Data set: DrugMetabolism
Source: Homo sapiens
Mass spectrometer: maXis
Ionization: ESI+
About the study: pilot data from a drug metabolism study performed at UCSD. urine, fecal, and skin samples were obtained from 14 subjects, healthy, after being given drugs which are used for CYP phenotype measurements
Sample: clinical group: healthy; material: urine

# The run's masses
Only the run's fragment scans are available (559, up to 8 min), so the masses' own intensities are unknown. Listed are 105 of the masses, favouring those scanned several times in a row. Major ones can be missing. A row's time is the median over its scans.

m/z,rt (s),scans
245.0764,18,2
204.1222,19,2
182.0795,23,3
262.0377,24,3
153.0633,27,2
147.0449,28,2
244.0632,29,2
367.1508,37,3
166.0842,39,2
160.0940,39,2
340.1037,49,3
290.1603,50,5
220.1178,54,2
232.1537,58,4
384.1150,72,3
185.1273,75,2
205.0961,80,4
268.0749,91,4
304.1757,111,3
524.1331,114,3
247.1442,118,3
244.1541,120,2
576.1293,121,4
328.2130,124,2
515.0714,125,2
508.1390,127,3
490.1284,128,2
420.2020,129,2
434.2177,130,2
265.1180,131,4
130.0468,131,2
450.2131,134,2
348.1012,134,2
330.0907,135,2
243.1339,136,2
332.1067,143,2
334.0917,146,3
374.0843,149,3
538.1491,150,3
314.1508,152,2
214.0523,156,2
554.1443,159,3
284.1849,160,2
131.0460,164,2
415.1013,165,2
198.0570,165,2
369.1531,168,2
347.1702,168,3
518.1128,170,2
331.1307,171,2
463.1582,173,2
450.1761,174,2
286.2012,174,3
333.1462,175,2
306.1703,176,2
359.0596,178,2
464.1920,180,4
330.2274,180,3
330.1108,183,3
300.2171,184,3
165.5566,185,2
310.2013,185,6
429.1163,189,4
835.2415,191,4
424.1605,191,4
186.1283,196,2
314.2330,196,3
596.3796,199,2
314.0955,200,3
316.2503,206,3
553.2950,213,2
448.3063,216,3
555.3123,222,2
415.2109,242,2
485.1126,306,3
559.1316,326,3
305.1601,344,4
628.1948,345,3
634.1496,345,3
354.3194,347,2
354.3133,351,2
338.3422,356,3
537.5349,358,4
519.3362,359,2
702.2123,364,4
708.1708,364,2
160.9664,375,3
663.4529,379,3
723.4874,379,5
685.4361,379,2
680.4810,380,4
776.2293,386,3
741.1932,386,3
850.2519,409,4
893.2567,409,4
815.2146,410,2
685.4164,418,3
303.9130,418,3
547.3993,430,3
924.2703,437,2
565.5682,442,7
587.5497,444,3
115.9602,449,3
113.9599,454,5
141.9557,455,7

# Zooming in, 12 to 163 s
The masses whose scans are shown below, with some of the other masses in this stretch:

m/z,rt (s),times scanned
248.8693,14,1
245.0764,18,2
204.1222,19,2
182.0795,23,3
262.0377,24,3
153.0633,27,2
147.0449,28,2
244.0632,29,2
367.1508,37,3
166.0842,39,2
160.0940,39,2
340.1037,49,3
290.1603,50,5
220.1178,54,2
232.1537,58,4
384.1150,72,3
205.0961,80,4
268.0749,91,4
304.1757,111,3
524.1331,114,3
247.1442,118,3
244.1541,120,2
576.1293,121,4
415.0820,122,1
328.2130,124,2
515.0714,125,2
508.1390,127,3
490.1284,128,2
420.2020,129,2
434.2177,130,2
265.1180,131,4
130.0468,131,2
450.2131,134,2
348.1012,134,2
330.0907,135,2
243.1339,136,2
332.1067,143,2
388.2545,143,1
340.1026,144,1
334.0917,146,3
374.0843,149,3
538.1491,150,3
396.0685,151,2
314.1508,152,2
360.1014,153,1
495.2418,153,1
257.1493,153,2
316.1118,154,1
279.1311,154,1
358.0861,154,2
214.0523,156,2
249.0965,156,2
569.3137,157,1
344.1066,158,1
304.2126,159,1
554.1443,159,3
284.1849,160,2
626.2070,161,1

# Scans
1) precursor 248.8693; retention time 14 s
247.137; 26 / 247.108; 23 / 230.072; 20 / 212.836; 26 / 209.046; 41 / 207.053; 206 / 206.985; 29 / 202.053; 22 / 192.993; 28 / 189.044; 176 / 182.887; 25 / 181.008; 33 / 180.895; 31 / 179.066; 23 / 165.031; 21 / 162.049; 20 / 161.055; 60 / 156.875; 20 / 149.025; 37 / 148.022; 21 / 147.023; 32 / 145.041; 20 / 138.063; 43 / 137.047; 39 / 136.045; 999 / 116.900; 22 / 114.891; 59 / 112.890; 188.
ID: Likely inorganic or metal-containing ion. This scan alone may not settle the call.

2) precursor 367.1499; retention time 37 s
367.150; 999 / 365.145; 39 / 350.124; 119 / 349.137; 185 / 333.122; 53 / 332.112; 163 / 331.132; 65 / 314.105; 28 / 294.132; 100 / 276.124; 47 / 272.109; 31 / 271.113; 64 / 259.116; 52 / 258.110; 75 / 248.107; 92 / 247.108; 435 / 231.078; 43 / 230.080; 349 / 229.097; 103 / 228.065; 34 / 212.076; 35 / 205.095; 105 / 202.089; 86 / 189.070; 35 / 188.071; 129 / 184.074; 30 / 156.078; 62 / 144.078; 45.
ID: Tentative: Tryptophan 2-C-mannoside (C17H22N2O7, [M+H]+), NC(Cc1c(C2OC(CO)C(O)C(O)C2O)[nH]c2ccccc12)C(=O)O, or a close isomer. (Organoheterocyclic compounds > Indoles and derivatives).
Assigned peaks: 205.095 = C11H13N2O2+; 229.097 = C13H13N2O2+; 230.080 = C13H12NO3+; 247.108 = C13H15N2O3+; 332.112 = C17H18NO6+ loss of H2O + NH3; 349.137 = C17H21N2O6+ loss of H2O; 350.124 = C17H20NO7+ loss of NH3

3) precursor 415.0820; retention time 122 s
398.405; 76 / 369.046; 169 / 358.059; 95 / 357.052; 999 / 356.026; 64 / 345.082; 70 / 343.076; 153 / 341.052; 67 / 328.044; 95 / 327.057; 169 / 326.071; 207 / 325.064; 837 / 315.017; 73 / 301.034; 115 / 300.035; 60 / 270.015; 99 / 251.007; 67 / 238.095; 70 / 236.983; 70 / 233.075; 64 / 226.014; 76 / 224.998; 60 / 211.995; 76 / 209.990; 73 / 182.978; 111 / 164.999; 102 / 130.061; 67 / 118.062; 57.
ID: Formula candidates: C16H19N2O9S+, score 0.11. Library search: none.

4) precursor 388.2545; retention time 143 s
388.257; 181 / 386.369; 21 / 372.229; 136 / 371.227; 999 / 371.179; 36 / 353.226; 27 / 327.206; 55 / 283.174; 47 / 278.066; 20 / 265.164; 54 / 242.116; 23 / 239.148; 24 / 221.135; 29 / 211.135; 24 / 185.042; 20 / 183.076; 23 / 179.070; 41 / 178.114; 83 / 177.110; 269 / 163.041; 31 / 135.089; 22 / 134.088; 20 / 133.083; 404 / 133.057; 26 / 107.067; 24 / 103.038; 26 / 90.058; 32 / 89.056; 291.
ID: Composition C16H38NO9+; not identified further. This ion alone may not settle the call.
Assigned peaks: 177.110 = C8H17O4+; 179.070 = C10H11O3+; 283.174 = C12H27O7+; 371.227 = C16H35O9+ loss of NH3

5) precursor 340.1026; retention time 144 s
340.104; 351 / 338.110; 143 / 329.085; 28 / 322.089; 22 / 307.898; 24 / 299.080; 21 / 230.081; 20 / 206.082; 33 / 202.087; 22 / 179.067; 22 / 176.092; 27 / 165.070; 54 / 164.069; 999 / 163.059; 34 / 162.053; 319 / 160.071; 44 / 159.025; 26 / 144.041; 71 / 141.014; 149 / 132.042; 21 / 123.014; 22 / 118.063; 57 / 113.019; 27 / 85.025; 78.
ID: C15H18NO8+; most likely C15H17NO8 as [M+H]+. No structure assigned. Likely class: Organooxygen compounds.
Assigned peaks: 118.063 = C8H8N+; 162.053 = C9H8NO2+; 164.069 = C9H10NO2+; 340.104 = precursor

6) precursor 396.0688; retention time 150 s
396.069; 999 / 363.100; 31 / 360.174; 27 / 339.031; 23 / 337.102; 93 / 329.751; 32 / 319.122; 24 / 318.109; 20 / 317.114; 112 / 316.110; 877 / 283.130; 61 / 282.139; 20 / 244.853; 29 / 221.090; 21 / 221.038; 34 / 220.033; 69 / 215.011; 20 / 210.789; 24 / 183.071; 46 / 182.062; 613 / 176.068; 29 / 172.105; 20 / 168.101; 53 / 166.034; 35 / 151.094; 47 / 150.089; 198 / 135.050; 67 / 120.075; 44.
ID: C16H18N3O5S2+; most likely C16H17N3O5S2 as [M+H]+. No structure assigned.
Assigned peaks: 120.075 = C3H10N3O2+; 166.034 = C5H12NOS2+; 168.101 = C9H14NO2+; 182.062 = C9H12NOS+; 316.110 = C16H18N3O2S+ loss of SO3; 396.069 = precursor
Ranked candidates for C16H17N3O5S2 [M+H]+: 0.18 COc1c(C)cnc(CSc2nc3ccc(OS(=O)(=O)O)cc3[nH]2)c1C (in silico); 0.82 not listed

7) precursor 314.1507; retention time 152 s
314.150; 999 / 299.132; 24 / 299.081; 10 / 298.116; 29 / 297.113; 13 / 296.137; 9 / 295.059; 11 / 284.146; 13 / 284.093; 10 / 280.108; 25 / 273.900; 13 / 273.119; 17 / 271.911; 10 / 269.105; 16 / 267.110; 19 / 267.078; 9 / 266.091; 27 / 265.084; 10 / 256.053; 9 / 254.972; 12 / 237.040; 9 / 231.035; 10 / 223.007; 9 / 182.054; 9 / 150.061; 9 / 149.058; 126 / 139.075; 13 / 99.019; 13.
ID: Formula candidates: C15H25NO4P+, score 0.64; C17H20N3O3+, score 0.36. Top candidate: [M+H]+ of C15H24NO4P. If C15H25NO4P+: assigned ions: 298.116 C14H21NO4P+, 296.137 C15H23NO3P+, 280.108 C14H19NO3P+, 266.091 C13H17NO3P+, 99.019 CH8O3P+. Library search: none.

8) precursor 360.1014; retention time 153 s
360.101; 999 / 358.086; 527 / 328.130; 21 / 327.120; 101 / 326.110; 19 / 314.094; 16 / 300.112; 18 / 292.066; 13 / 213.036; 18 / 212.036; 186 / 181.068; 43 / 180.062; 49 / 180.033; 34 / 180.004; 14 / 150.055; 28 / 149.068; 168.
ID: [M+H]+ of C17H17N3O4S; best candidate, uncertain: Omeprazole sulfide 5-carboxylic acid, COc1ccc2nc(SCc3ncc(C(=O)O)c(OC)c3C)[nH]c2c1.

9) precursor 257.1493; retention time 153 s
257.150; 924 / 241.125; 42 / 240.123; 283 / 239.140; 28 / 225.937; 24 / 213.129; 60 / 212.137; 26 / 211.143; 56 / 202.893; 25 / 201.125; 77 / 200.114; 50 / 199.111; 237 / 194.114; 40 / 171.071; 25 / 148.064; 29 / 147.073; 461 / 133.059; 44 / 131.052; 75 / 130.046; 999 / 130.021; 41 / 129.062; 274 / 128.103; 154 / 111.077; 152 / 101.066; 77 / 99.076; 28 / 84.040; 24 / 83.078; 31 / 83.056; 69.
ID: C12H21N2O4+; most likely C12H20N2O4 as [M+H]+. No structure assigned. Some main peaks are unassigned, so the spectrum may be mixed.

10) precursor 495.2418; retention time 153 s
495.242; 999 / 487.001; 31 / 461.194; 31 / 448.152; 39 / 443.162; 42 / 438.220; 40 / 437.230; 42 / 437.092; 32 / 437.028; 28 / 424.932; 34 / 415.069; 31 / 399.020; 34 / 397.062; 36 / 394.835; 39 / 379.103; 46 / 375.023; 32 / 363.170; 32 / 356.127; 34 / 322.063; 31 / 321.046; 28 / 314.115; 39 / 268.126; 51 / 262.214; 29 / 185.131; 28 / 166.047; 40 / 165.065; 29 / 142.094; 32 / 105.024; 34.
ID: Best ion formula, uncertain: C22H39O12+. This scan alone may not settle the call.

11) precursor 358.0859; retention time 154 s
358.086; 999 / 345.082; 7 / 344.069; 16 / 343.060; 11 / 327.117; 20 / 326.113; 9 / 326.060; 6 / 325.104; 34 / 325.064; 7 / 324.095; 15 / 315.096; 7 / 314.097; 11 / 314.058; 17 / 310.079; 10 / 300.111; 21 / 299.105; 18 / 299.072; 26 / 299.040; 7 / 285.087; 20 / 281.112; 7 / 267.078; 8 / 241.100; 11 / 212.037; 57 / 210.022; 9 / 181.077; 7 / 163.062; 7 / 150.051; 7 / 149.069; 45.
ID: Best ion formula, uncertain: C17H16N3O4S+. This scan alone may not settle the call.
Assigned peaks: 149.069 = C8H9N2O+; 150.051 = C3H8N3O4+; 210.022 = C9H8NO3S+; 212.037 = C9H10NO3S+; 285.087 = C15H13N2O4+ loss of C2H3NS; 310.079 = C16H12N3O4+ loss of CH4S; 314.058 = C15H12N3O3S+ loss of C2H4O; 314.097 = C16H16N3O2S+ loss of CO2; 324.095 = C17H14N3O4+ loss of H2S; 326.060 = C16H12N3O3S+ loss of CH4O; 326.113 = C17H16N3O4+ loss of S; 344.069 = C16H14N3O4S+ loss of CH2; 358.086 = precursor

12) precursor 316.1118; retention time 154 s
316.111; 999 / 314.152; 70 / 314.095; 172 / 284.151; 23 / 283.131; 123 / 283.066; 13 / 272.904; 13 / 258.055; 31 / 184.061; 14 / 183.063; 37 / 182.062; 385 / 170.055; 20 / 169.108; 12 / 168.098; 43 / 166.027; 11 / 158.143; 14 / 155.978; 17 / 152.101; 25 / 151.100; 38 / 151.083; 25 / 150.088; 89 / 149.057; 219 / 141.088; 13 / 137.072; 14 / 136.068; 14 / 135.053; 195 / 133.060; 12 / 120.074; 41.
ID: [M+H]+ of C16H17N3O2S; best candidate, uncertain: 5-O-Desmethyl Omeprazole Sulfide, COc1c(C)cnc(CSc2nc3ccc(O)cc3[nH]2)c1C.
Assigned peaks: 182.062 = C9H12NOS+; 258.055 = C14H12NO2S+ loss of C2H6N2; 316.111 = precursor
Ranked candidates for C16H17N3O2S [M+H]+: 0.67 5-O-Desmethyl Omeprazole Sulfide, COc1c(C)cnc(CSc2nc3ccc(O)cc3[nH]2)c1C; 0.33 not listed

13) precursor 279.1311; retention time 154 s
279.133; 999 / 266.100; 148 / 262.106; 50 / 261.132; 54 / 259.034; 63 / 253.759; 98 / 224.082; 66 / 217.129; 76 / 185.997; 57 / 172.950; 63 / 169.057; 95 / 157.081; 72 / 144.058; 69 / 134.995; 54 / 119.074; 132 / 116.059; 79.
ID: Elutes with scan 9, and the two masses fit one molecule, C12H20N2O4, as [M+H]+ there and [M+Na]+ here. The ion is then C12H20N2NaO4+.

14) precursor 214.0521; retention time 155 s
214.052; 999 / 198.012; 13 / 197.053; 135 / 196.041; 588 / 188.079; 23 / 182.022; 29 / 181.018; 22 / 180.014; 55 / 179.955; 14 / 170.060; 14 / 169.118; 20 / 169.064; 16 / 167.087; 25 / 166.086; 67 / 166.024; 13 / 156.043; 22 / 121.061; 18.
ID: Best ion formula, uncertain: C9H12NO3S+. This scan alone may not settle the call.
Assigned peaks: 166.086 = C9H12NO2+ loss of OS; 196.041 = C9H10NO2S+ loss of H2O; 214.052 = precursor

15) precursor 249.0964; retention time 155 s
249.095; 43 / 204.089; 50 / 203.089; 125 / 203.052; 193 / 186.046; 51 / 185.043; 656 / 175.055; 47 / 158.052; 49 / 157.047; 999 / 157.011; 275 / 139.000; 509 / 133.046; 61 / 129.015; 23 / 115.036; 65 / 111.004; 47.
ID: C10H17O7+; most likely C10H16O7 as [M+H]+. No structure assigned. Likely class: Carboxylic acids and derivatives.
Assigned peaks: 157.047 = C7H9O4+ loss of C3H8O3; 185.043 = C8H9O5+; 203.052 = C8H11O6+ loss of C2H6O; 203.089 = C9H15O5+ loss of CH2O2; 249.095 = precursor

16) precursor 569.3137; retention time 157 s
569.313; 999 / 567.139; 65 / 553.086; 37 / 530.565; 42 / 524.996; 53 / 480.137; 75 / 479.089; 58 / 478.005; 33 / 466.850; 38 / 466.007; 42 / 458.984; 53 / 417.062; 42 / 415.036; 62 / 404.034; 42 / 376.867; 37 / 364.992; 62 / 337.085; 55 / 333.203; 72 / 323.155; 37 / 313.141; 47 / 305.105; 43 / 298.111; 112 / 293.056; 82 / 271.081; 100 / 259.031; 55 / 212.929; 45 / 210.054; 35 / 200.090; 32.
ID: Best ion formula, uncertain: C24H50NaO13+. This ion alone may not settle the call.

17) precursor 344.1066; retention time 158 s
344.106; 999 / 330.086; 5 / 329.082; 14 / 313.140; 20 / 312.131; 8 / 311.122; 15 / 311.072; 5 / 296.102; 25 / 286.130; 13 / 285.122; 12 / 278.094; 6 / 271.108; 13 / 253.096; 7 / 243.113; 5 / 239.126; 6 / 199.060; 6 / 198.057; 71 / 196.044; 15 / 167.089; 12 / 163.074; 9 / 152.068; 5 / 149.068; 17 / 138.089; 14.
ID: Best ion formula, uncertain: C17H18N3O3S+.
Assigned peaks: 138.089 = C8H12NO+; 163.074 = C10H11O2+; 198.057 = C9H12NO2S+; 243.113 = C14H15N2O2+; 253.096 = C15H13N2O2+ loss of C2H5NOS; 271.108 = C15H15N2O3+ loss of C2H3NS; 285.122 = C16H17N2O3+ loss of CHNS; 296.102 = C16H14N3O3+ loss of CH4S; 312.131 = C17H18N3O3+ loss of S; 344.106 = precursor

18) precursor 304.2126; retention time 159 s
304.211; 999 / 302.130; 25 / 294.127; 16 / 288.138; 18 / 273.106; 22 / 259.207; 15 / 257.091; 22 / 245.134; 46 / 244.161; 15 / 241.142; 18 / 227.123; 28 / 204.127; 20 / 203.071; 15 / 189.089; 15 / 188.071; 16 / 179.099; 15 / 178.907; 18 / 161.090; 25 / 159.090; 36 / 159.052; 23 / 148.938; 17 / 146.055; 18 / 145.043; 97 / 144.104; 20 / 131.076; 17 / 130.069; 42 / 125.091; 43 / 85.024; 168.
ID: Best ion formula, uncertain: C15H30NO5+.

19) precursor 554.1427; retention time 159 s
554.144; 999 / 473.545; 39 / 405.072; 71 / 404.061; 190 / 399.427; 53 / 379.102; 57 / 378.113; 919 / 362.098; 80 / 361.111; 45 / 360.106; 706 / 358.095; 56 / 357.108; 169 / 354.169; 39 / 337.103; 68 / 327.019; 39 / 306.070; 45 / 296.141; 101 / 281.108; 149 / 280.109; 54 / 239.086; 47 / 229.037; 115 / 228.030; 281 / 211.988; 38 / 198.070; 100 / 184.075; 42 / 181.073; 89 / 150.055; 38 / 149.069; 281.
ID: Best ion formula, uncertain: C23H28N3O11S+.
Assigned peaks: 149.069 = C8H9N2O+; 150.055 = C8H8NO2+; 306.070 = C13H12N3O6+; 358.095 = C15H20NO7S+; 554.144 = precursor

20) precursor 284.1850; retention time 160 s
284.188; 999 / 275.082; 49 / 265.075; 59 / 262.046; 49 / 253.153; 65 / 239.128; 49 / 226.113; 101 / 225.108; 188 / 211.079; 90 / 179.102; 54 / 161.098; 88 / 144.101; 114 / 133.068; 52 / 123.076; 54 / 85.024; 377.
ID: Composition C15H26NO4+; not identified further.

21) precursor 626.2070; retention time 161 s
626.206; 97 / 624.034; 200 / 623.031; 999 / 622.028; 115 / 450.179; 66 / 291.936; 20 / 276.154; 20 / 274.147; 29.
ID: Composition C28H36NO15+; not identified further. This scan alone may not settle the call. Some main peaks are unassigned, so the spectrum may be mixed.

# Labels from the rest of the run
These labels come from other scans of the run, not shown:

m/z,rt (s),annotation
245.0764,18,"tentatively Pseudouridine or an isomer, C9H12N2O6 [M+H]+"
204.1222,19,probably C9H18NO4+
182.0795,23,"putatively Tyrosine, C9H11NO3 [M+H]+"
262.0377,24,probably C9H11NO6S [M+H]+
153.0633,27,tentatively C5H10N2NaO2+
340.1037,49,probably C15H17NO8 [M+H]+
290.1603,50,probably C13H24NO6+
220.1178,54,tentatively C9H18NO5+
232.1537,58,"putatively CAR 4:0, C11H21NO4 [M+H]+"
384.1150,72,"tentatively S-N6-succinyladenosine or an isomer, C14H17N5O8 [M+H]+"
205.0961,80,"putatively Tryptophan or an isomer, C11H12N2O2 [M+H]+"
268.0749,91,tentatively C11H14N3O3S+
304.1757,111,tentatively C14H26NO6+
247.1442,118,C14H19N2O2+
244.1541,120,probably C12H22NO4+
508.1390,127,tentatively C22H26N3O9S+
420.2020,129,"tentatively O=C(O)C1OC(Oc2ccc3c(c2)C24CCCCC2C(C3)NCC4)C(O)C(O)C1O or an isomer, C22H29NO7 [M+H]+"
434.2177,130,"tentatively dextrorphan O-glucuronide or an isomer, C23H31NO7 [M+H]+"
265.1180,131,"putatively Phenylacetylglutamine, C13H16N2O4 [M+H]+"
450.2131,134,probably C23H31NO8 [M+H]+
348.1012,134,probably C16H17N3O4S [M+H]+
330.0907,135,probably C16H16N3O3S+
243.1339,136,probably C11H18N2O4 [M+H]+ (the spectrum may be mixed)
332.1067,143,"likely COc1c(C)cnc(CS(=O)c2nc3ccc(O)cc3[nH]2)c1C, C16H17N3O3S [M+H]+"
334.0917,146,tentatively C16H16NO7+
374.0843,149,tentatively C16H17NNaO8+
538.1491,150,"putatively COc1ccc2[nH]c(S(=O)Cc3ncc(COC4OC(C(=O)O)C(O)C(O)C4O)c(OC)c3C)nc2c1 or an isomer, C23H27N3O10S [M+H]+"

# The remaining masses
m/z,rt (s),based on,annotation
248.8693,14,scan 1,probably an inorganic or metal-containing ion
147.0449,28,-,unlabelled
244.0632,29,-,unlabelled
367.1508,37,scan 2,"tentatively Tryptophan 2-C-mannoside or an isomer, C17H22N2O7 [M+H]+"
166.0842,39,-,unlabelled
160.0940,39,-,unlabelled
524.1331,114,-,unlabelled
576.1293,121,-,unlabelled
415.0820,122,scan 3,unlabelled
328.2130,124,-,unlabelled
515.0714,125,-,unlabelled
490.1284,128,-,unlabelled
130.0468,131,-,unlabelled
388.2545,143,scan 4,probably C16H38NO9+
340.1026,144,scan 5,probably C15H17NO8 [M+H]+
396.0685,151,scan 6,probably C16H17N3O5S2 [M+H]+
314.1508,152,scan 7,unlabelled
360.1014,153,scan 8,"tentatively Omeprazole sulfide 5-carboxylic acid, C17H17N3O4S [M+H]+"
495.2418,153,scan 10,tentatively C22H39O12+
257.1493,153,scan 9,probably C12H20N2O4 [M+H]+ (the spectrum may be mixed)
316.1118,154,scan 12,"tentatively 5-O-Desmethyl Omeprazole Sulfide, C16H17N3O2S [M+H]+"
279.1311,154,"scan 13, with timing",probably [M+Na]+ of the molecule that gives 257.1493 (C12H20N2O4)
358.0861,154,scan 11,tentatively C17H16N3O4S+
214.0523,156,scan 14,tentatively C9H12NO3S+
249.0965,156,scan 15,probably C10H16O7 [M+H]+
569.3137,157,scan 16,tentatively C24H50NaO13+
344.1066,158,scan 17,tentatively C17H18N3O3S+
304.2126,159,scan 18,tentatively C15H30NO5+
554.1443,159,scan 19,tentatively C23H28N3O11S+
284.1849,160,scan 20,probably C15H26NO4+
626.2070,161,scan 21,probably C28H36NO15+ (the spectrum may be mixed)

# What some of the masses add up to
- At 153 s, 2 masses probably come from one molecule, C12H20N2O4: 257.1493 [M+H]+ and 279.1311 [M+Na]+.